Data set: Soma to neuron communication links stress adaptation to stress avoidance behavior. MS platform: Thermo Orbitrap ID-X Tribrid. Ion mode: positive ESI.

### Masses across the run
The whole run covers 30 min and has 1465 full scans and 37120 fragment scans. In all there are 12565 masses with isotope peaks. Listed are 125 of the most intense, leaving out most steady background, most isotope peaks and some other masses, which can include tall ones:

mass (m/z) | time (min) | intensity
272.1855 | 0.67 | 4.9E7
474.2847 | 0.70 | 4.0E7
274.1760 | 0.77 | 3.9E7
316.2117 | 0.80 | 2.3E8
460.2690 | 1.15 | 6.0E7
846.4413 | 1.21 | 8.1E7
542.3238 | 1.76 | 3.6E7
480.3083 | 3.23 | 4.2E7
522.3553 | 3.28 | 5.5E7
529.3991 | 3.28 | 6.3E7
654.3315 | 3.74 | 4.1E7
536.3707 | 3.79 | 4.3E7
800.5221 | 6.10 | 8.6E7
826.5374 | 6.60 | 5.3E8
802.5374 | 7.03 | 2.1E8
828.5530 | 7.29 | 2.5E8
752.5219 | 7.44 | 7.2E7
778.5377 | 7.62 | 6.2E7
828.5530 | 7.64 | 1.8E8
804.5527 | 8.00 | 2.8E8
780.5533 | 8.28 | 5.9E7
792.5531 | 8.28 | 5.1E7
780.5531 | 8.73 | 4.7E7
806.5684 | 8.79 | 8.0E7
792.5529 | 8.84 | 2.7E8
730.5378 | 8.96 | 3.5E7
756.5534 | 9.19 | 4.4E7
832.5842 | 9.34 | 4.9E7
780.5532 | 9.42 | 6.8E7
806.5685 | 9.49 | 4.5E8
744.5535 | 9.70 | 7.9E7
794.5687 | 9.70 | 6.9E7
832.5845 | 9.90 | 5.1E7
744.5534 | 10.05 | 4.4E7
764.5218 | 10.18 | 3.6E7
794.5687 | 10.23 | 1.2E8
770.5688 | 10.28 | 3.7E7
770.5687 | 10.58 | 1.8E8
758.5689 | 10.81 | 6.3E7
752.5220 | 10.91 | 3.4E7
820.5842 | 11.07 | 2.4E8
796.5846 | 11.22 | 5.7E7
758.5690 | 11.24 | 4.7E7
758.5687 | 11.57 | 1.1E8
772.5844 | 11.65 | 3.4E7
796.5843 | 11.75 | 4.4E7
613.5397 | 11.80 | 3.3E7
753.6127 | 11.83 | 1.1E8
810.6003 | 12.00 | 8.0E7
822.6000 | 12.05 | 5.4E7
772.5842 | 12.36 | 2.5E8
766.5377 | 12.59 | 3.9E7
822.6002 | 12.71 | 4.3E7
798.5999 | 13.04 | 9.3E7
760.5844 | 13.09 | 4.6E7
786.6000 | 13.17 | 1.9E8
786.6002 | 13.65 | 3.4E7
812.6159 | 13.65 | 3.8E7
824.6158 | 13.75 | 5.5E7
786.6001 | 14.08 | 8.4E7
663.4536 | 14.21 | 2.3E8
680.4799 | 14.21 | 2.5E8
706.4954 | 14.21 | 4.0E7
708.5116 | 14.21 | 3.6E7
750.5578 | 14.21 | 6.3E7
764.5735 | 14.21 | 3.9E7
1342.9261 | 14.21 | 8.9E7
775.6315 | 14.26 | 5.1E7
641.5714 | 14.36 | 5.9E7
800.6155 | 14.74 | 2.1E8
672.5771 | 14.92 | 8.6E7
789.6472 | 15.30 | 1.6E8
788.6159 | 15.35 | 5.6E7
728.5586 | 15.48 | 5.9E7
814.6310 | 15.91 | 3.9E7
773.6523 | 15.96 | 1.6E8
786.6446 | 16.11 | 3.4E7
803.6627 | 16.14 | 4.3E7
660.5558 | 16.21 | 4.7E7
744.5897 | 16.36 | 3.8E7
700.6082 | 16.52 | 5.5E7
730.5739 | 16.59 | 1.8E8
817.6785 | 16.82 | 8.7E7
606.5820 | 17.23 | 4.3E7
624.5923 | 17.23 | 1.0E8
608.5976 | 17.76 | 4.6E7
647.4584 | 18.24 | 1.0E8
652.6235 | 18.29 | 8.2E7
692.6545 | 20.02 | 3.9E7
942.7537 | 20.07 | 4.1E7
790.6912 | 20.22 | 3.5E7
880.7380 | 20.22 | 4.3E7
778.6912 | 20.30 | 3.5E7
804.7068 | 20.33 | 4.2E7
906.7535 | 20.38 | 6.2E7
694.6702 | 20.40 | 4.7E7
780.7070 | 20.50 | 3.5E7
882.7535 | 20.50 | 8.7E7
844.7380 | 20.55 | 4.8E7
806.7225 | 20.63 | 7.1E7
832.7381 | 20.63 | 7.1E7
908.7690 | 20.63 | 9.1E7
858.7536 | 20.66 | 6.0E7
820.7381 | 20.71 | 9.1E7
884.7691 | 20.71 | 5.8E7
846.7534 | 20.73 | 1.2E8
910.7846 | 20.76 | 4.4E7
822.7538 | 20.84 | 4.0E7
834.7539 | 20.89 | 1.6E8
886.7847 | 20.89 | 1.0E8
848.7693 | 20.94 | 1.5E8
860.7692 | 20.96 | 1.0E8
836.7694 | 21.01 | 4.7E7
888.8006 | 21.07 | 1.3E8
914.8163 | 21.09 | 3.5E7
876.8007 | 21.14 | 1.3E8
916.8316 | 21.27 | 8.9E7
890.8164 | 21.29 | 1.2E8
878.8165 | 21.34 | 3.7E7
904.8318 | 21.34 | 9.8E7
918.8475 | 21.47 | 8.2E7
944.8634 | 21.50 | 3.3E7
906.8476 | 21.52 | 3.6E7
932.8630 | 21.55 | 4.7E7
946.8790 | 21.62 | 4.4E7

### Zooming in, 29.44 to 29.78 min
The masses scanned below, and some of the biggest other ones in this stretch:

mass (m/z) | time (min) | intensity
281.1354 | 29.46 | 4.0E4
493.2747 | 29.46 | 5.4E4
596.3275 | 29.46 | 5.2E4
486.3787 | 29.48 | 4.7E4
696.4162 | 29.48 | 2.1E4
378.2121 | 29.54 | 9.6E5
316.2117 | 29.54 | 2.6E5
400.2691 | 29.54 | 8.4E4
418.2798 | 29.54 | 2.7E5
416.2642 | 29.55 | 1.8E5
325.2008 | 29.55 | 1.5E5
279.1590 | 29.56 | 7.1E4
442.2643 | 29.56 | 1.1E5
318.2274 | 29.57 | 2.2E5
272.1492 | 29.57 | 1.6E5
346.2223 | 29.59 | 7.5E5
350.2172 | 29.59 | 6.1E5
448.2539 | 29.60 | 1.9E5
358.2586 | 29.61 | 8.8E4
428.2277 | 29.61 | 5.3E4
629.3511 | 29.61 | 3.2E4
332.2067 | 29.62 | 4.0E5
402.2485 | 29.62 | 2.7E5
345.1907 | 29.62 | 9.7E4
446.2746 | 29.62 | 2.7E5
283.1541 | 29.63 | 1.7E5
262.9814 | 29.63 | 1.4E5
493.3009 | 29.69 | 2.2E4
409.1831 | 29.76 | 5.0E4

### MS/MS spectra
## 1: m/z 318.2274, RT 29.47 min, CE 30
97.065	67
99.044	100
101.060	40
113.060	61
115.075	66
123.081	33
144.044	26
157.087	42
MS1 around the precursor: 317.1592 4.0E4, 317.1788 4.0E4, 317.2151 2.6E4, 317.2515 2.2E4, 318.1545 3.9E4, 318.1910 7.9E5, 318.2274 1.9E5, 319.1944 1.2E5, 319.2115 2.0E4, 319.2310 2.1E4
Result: Ion formula probably C16H32NO5+. (p = 0.83) The spectrum may be mixed.
Annotated peaks: 123.081 C8H11O+; 115.075 C6H11O2+; 113.060 C6H9O2+; 101.060 C5H9O2+; 99.044 C5H7O2+; 97.065 C6H9O+

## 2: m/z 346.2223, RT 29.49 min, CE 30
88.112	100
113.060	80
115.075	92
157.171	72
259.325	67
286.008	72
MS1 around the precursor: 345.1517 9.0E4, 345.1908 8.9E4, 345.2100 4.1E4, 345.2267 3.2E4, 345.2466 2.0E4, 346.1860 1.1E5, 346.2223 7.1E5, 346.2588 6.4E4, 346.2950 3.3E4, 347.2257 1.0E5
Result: Ion formula probably C17H32NO6+. (p = 0.51).
Annotated peaks: 115.075 C6H11O2+; 113.060 C6H9O2+; 88.112 C5H14N+

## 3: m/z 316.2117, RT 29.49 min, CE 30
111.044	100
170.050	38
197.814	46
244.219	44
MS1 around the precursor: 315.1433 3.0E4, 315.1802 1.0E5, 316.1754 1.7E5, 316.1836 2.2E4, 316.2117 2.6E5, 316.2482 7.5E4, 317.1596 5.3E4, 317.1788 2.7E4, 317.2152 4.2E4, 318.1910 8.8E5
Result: Ion formula C16H30NO5+; adduct and structure open. Some main peaks are unassigned, so the spectrum may be mixed. The spectrum may be mixed.

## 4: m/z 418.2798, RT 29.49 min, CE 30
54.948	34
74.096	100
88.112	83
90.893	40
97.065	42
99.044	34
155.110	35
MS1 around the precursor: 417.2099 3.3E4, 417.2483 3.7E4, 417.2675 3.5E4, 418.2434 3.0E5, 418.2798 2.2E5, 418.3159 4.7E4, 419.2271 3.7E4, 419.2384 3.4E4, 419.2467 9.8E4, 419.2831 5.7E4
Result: Ion formula C21H40NO7+; adduct and structure open. This scan alone may not settle the call. (p = 0.91) The spectrum may be mixed.
Annotated peaks: 99.044 C5H7O2+; 97.065 C6H9O+; 88.112 C5H14N+; 74.096 C4H12N+

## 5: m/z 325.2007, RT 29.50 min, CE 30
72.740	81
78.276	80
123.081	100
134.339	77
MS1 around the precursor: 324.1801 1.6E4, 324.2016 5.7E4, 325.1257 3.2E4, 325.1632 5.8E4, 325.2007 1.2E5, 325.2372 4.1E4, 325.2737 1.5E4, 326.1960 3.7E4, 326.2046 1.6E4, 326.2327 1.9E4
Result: Ion formula C18H29O5+; adduct and structure open. This scan alone may not settle the call. Some main peaks are unassigned, so the spectrum may be mixed. The spectrum may be mixed.

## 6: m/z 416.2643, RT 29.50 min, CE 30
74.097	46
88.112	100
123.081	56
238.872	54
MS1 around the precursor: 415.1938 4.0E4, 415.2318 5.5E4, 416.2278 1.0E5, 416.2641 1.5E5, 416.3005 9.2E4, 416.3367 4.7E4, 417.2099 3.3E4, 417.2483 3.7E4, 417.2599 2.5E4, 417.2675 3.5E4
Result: Ion formula probably C21H38NO7+. This ion alone may not settle the call. (p = 0.72) The spectrum may be mixed.
Annotated peaks: 88.112 C5H14N+; 74.097 C4H12N+

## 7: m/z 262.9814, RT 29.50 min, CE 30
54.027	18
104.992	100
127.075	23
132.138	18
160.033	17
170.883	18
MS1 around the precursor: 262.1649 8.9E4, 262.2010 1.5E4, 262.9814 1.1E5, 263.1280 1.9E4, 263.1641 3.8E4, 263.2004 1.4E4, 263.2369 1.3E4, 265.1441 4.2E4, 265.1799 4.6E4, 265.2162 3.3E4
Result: No formula scored well. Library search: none.

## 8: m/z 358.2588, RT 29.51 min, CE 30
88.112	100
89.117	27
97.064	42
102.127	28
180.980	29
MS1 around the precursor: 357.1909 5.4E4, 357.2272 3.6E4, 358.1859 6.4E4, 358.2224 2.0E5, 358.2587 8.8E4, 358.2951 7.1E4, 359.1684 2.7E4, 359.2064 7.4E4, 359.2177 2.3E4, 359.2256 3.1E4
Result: Ion formula probably C19H36NO5+. (p = 0.51) The spectrum may be mixed.
Annotated peaks: 102.127 C6H16N+; 97.064 C6H9O+; 88.112 C5H14N+

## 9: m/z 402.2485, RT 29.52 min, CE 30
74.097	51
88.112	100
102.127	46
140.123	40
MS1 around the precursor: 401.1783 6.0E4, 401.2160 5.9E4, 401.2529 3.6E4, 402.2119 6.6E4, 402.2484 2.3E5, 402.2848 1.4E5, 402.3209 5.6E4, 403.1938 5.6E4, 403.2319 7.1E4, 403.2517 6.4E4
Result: Ion formula probably C20H36NO7+. (p = 0.52) The spectrum may be mixed.
Annotated peaks: 102.127 C6H16N+; 88.112 C5H14N+; 74.097 C4H12N+

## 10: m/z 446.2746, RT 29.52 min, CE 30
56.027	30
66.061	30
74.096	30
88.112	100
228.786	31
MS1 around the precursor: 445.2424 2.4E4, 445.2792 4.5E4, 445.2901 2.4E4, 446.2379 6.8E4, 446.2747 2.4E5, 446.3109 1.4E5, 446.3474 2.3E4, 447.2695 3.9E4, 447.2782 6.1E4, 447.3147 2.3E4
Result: Ion formula probably C22H40NO8+. This scan alone may not settle the call. (p = 0.83) The spectrum may be mixed.
Annotated peaks: 88.112 C5H14N+; 74.096 C4H12N+

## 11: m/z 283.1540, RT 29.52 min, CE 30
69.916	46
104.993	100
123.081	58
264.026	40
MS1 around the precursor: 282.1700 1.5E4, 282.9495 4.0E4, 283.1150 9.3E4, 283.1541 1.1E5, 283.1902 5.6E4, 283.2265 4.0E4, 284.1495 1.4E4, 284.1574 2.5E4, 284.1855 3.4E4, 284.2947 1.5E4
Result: Ion formula C15H23O5+; adduct and structure open. Possibly formed in the source. Some main peaks are unassigned, so the spectrum may be mixed. The spectrum may be mixed.

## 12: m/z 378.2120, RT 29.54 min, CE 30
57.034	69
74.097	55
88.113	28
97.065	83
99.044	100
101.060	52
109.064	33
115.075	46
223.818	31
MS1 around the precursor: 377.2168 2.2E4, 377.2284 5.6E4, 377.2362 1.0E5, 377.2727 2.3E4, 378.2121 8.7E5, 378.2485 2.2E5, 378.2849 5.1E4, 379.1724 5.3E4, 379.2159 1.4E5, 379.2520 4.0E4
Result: Ion formula probably C17H32NO8+. (p = 0.75).
Annotated peaks: 115.075 C6H11O2+; 109.064 C7H9O+; 101.060 C5H9O2+; 99.044 C5H7O2+; 97.065 C6H9O+; 88.113 C5H14N+; 74.097 C4H12N+; 57.034 C3H5O+
Ranked candidates for C17H28O8 [M+NH4]+: C(OCC(COCC1CO1)(COCC1CO1)COCC1CO1)C1CO1: 0.11; none of these: 0.89

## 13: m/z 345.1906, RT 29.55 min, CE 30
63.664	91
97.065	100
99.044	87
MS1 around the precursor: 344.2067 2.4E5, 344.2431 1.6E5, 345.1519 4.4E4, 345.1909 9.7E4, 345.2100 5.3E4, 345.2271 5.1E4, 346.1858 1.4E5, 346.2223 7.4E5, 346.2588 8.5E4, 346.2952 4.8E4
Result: Ion formula C17H29O7+; adduct and structure open. This ion alone may not settle the call. (p = 0.95) The spectrum may be mixed.
Annotated peaks: 99.044 C5H7O2+; 97.065 C6H9O+

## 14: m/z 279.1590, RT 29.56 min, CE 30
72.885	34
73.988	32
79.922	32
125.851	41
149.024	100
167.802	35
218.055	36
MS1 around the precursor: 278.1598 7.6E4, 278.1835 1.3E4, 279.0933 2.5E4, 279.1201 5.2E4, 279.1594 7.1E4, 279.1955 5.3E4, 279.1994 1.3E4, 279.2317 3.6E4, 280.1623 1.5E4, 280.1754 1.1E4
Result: Likely formula C16H22O4 ([M+H]+, ion C16H23O4+). The spectrum may be mixed.

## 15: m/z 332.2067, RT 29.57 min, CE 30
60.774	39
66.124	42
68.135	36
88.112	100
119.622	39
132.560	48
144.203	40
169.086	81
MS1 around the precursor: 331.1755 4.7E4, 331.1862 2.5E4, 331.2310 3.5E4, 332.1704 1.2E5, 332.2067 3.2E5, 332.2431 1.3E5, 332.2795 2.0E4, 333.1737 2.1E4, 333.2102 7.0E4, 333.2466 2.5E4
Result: Ion formula probably C16H30NO6+. This scan alone may not settle the call. Some main peaks are unassigned, so the spectrum may be mixed.

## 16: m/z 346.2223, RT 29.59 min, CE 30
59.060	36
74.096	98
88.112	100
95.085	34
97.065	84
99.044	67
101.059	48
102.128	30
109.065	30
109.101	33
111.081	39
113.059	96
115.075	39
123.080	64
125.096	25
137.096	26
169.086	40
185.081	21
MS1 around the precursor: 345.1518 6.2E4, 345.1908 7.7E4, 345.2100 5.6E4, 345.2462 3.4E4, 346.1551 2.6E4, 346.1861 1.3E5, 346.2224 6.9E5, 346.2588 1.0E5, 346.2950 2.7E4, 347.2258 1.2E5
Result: Ion formula probably C17H32NO6+. This scan alone may not settle the call. (p = 0.89).
Annotated peaks: 185.081 C9H13O4+; 169.086 C9H13O3+; 137.096 C9H13O+; 125.096 C8H13O+; 123.080 C8H11O+; 115.075 C6H11O2+; 113.059 C6H9O2+; 111.081 C7H11O+; 109.101 C8H13+; 109.065 C7H9O+; 102.128 C6H16N+; 101.059 C5H9O2+; 99.044 C5H7O2+; 97.065 C6H9O+; 95.085 C7H11+; 88.112 C5H14N+; 74.096 C4H12N+

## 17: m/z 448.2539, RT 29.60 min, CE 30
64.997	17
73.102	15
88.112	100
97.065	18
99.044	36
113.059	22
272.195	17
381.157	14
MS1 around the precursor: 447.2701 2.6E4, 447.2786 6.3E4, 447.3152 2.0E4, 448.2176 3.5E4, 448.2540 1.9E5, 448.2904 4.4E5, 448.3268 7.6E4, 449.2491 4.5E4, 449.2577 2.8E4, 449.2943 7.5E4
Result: Ion formula probably C21H38NO9+. (p = 0.57) The spectrum may be mixed.
Annotated peaks: 113.059 C6H9O2+; 99.044 C5H7O2+; 97.065 C6H9O+; 88.112 C5H14N+; 73.102 C5H13+

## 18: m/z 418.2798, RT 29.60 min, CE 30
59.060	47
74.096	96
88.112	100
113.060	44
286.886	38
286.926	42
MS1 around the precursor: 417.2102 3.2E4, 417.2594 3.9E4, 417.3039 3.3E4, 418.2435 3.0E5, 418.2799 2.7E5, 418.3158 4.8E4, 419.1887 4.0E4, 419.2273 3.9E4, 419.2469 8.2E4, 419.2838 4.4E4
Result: Ion formula probably C21H40NO7+. This scan alone may not settle the call. (p = 0.88) The spectrum may be mixed.
Annotated peaks: 113.060 C6H9O2+; 88.112 C5H14N+; 74.096 C4H12N+

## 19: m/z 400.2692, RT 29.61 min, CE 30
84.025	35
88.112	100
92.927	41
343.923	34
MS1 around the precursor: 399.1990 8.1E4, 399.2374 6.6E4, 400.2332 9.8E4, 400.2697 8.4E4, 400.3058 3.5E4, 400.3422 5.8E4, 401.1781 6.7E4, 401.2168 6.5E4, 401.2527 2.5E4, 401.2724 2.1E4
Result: Ion formula probably C21H38NO6+. Some main peaks are unassigned, so the spectrum may be mixed. The spectrum may be mixed.

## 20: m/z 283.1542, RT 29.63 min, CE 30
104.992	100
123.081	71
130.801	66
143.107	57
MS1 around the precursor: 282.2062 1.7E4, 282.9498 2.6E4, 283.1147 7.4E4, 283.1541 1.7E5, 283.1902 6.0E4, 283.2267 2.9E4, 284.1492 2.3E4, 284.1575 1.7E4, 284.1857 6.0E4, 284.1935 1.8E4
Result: Ion formula C15H23O5+; adduct and structure open. Possibly formed in the source. Some main peaks are unassigned, so the spectrum may be mixed. The spectrum may be mixed.

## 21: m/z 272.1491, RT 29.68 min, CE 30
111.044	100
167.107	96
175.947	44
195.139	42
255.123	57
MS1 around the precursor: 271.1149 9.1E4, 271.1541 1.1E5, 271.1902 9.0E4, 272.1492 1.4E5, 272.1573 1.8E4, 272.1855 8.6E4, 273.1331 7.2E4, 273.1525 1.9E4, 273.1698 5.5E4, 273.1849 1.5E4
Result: Likely formula C13H18O5 ([M+NH4]+, ion C13H22NO5+). This scan alone may not settle the call. (p = 0.86).
Annotated peaks: 167.107 C10H15O2+; 111.044 C6H7O2+

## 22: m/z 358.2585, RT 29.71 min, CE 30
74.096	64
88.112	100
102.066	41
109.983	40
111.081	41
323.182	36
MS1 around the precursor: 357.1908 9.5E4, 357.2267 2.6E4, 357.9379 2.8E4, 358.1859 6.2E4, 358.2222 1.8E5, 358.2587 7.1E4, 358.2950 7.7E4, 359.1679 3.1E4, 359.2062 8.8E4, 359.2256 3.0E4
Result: Ion formula C19H36NO5+; adduct and structure open. This scan alone may not settle the call. (p = 0.91) The spectrum may be mixed.
Annotated peaks: 111.081 C7H11O+; 88.112 C5H14N+; 74.096 C4H12N+

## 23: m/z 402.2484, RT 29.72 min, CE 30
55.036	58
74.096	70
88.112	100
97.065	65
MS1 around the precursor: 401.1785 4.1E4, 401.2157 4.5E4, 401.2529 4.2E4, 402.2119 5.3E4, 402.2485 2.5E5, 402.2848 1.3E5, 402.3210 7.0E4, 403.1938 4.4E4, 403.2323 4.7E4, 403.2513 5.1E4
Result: Ion formula probably C20H36NO7+. This ion alone may not settle the call. (p = 0.85) The spectrum may be mixed.
Annotated peaks: 97.065 C6H9O+; 88.112 C5H14N+; 74.096 C4H12N+

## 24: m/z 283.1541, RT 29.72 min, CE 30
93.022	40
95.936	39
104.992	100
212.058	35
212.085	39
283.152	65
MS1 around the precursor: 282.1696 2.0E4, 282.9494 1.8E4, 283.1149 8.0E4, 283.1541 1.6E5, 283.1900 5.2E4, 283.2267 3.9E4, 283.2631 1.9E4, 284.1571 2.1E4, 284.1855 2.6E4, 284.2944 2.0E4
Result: Ion formula probably C15H23O5+. This ion alone may not settle the call. Some main peaks are unassigned, so the spectrum may be mixed. The spectrum may be mixed.

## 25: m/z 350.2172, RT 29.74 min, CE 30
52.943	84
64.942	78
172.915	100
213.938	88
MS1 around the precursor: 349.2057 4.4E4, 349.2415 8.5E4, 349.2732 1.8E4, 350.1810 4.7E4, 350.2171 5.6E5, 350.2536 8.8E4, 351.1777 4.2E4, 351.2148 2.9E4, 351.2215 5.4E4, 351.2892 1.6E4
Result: Ion formula C16H32NO7+; adduct and structure open. This scan alone may not settle the call. Some main peaks are unassigned, so the spectrum may be mixed.

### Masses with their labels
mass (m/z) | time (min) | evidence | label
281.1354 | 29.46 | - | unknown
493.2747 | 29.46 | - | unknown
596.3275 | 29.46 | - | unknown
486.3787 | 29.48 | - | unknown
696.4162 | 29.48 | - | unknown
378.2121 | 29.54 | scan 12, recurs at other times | tentatively C17H32NO8+ (perhaps background, or a peak's tail)
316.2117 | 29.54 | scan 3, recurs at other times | probably C16H30NO5+ (the spectrum may be mixed) (perhaps background, or a peak's tail)
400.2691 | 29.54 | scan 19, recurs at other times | tentatively C21H38NO6+ (the spectrum may be mixed) (perhaps background, or a peak's tail)
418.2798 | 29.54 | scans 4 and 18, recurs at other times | probably C21H40NO7+ (the spectrum may be mixed) (perhaps background, or a peak's tail)
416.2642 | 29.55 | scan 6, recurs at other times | tentatively C21H38NO7+ (the spectrum may be mixed) (perhaps background, or a peak's tail)
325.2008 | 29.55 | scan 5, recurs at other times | probably C18H29O5+ (the spectrum may be mixed) (perhaps background, or a peak's tail)
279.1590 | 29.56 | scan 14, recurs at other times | probably C16H22O4 [M+H]+ (the spectrum may be mixed) (perhaps background, or a peak's tail)
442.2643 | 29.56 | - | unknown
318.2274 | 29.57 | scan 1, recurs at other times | tentatively C16H32NO5+ (the spectrum may be mixed) (perhaps background, or a peak's tail)
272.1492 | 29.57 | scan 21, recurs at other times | probably C13H18O5 [M+NH4]+ (perhaps background, or a peak's tail)
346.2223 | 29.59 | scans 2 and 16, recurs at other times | tentatively C17H32NO6+ (perhaps background, or a peak's tail)
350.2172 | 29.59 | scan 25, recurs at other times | probably C16H32NO7+ (the spectrum may be mixed) (perhaps background, or a peak's tail)
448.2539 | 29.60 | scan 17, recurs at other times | tentatively C21H38NO9+ (the spectrum may be mixed) (perhaps background, or a peak's tail)
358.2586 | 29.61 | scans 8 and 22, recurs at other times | tentatively C19H36NO5+ (the spectrum may be mixed) (perhaps background, or a peak's tail)
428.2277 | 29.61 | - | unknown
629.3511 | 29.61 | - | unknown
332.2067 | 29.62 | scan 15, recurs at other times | tentatively C16H30NO6+ (the spectrum may be mixed) (perhaps background, or a peak's tail)
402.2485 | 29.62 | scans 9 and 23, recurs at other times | tentatively C20H36NO7+ (the spectrum may be mixed) (perhaps background, or a peak's tail)
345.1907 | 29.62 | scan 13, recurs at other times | probably C17H29O7+ (the spectrum may be mixed) (perhaps background, or a peak's tail)
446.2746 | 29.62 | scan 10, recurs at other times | tentatively C22H40NO8+ (the spectrum may be mixed) (perhaps background, or a peak's tail)
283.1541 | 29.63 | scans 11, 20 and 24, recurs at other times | probably C15H23O5+ (the spectrum may be mixed) (perhaps background, or a peak's tail)
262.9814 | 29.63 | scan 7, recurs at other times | unknown (perhaps background, or a peak's tail)
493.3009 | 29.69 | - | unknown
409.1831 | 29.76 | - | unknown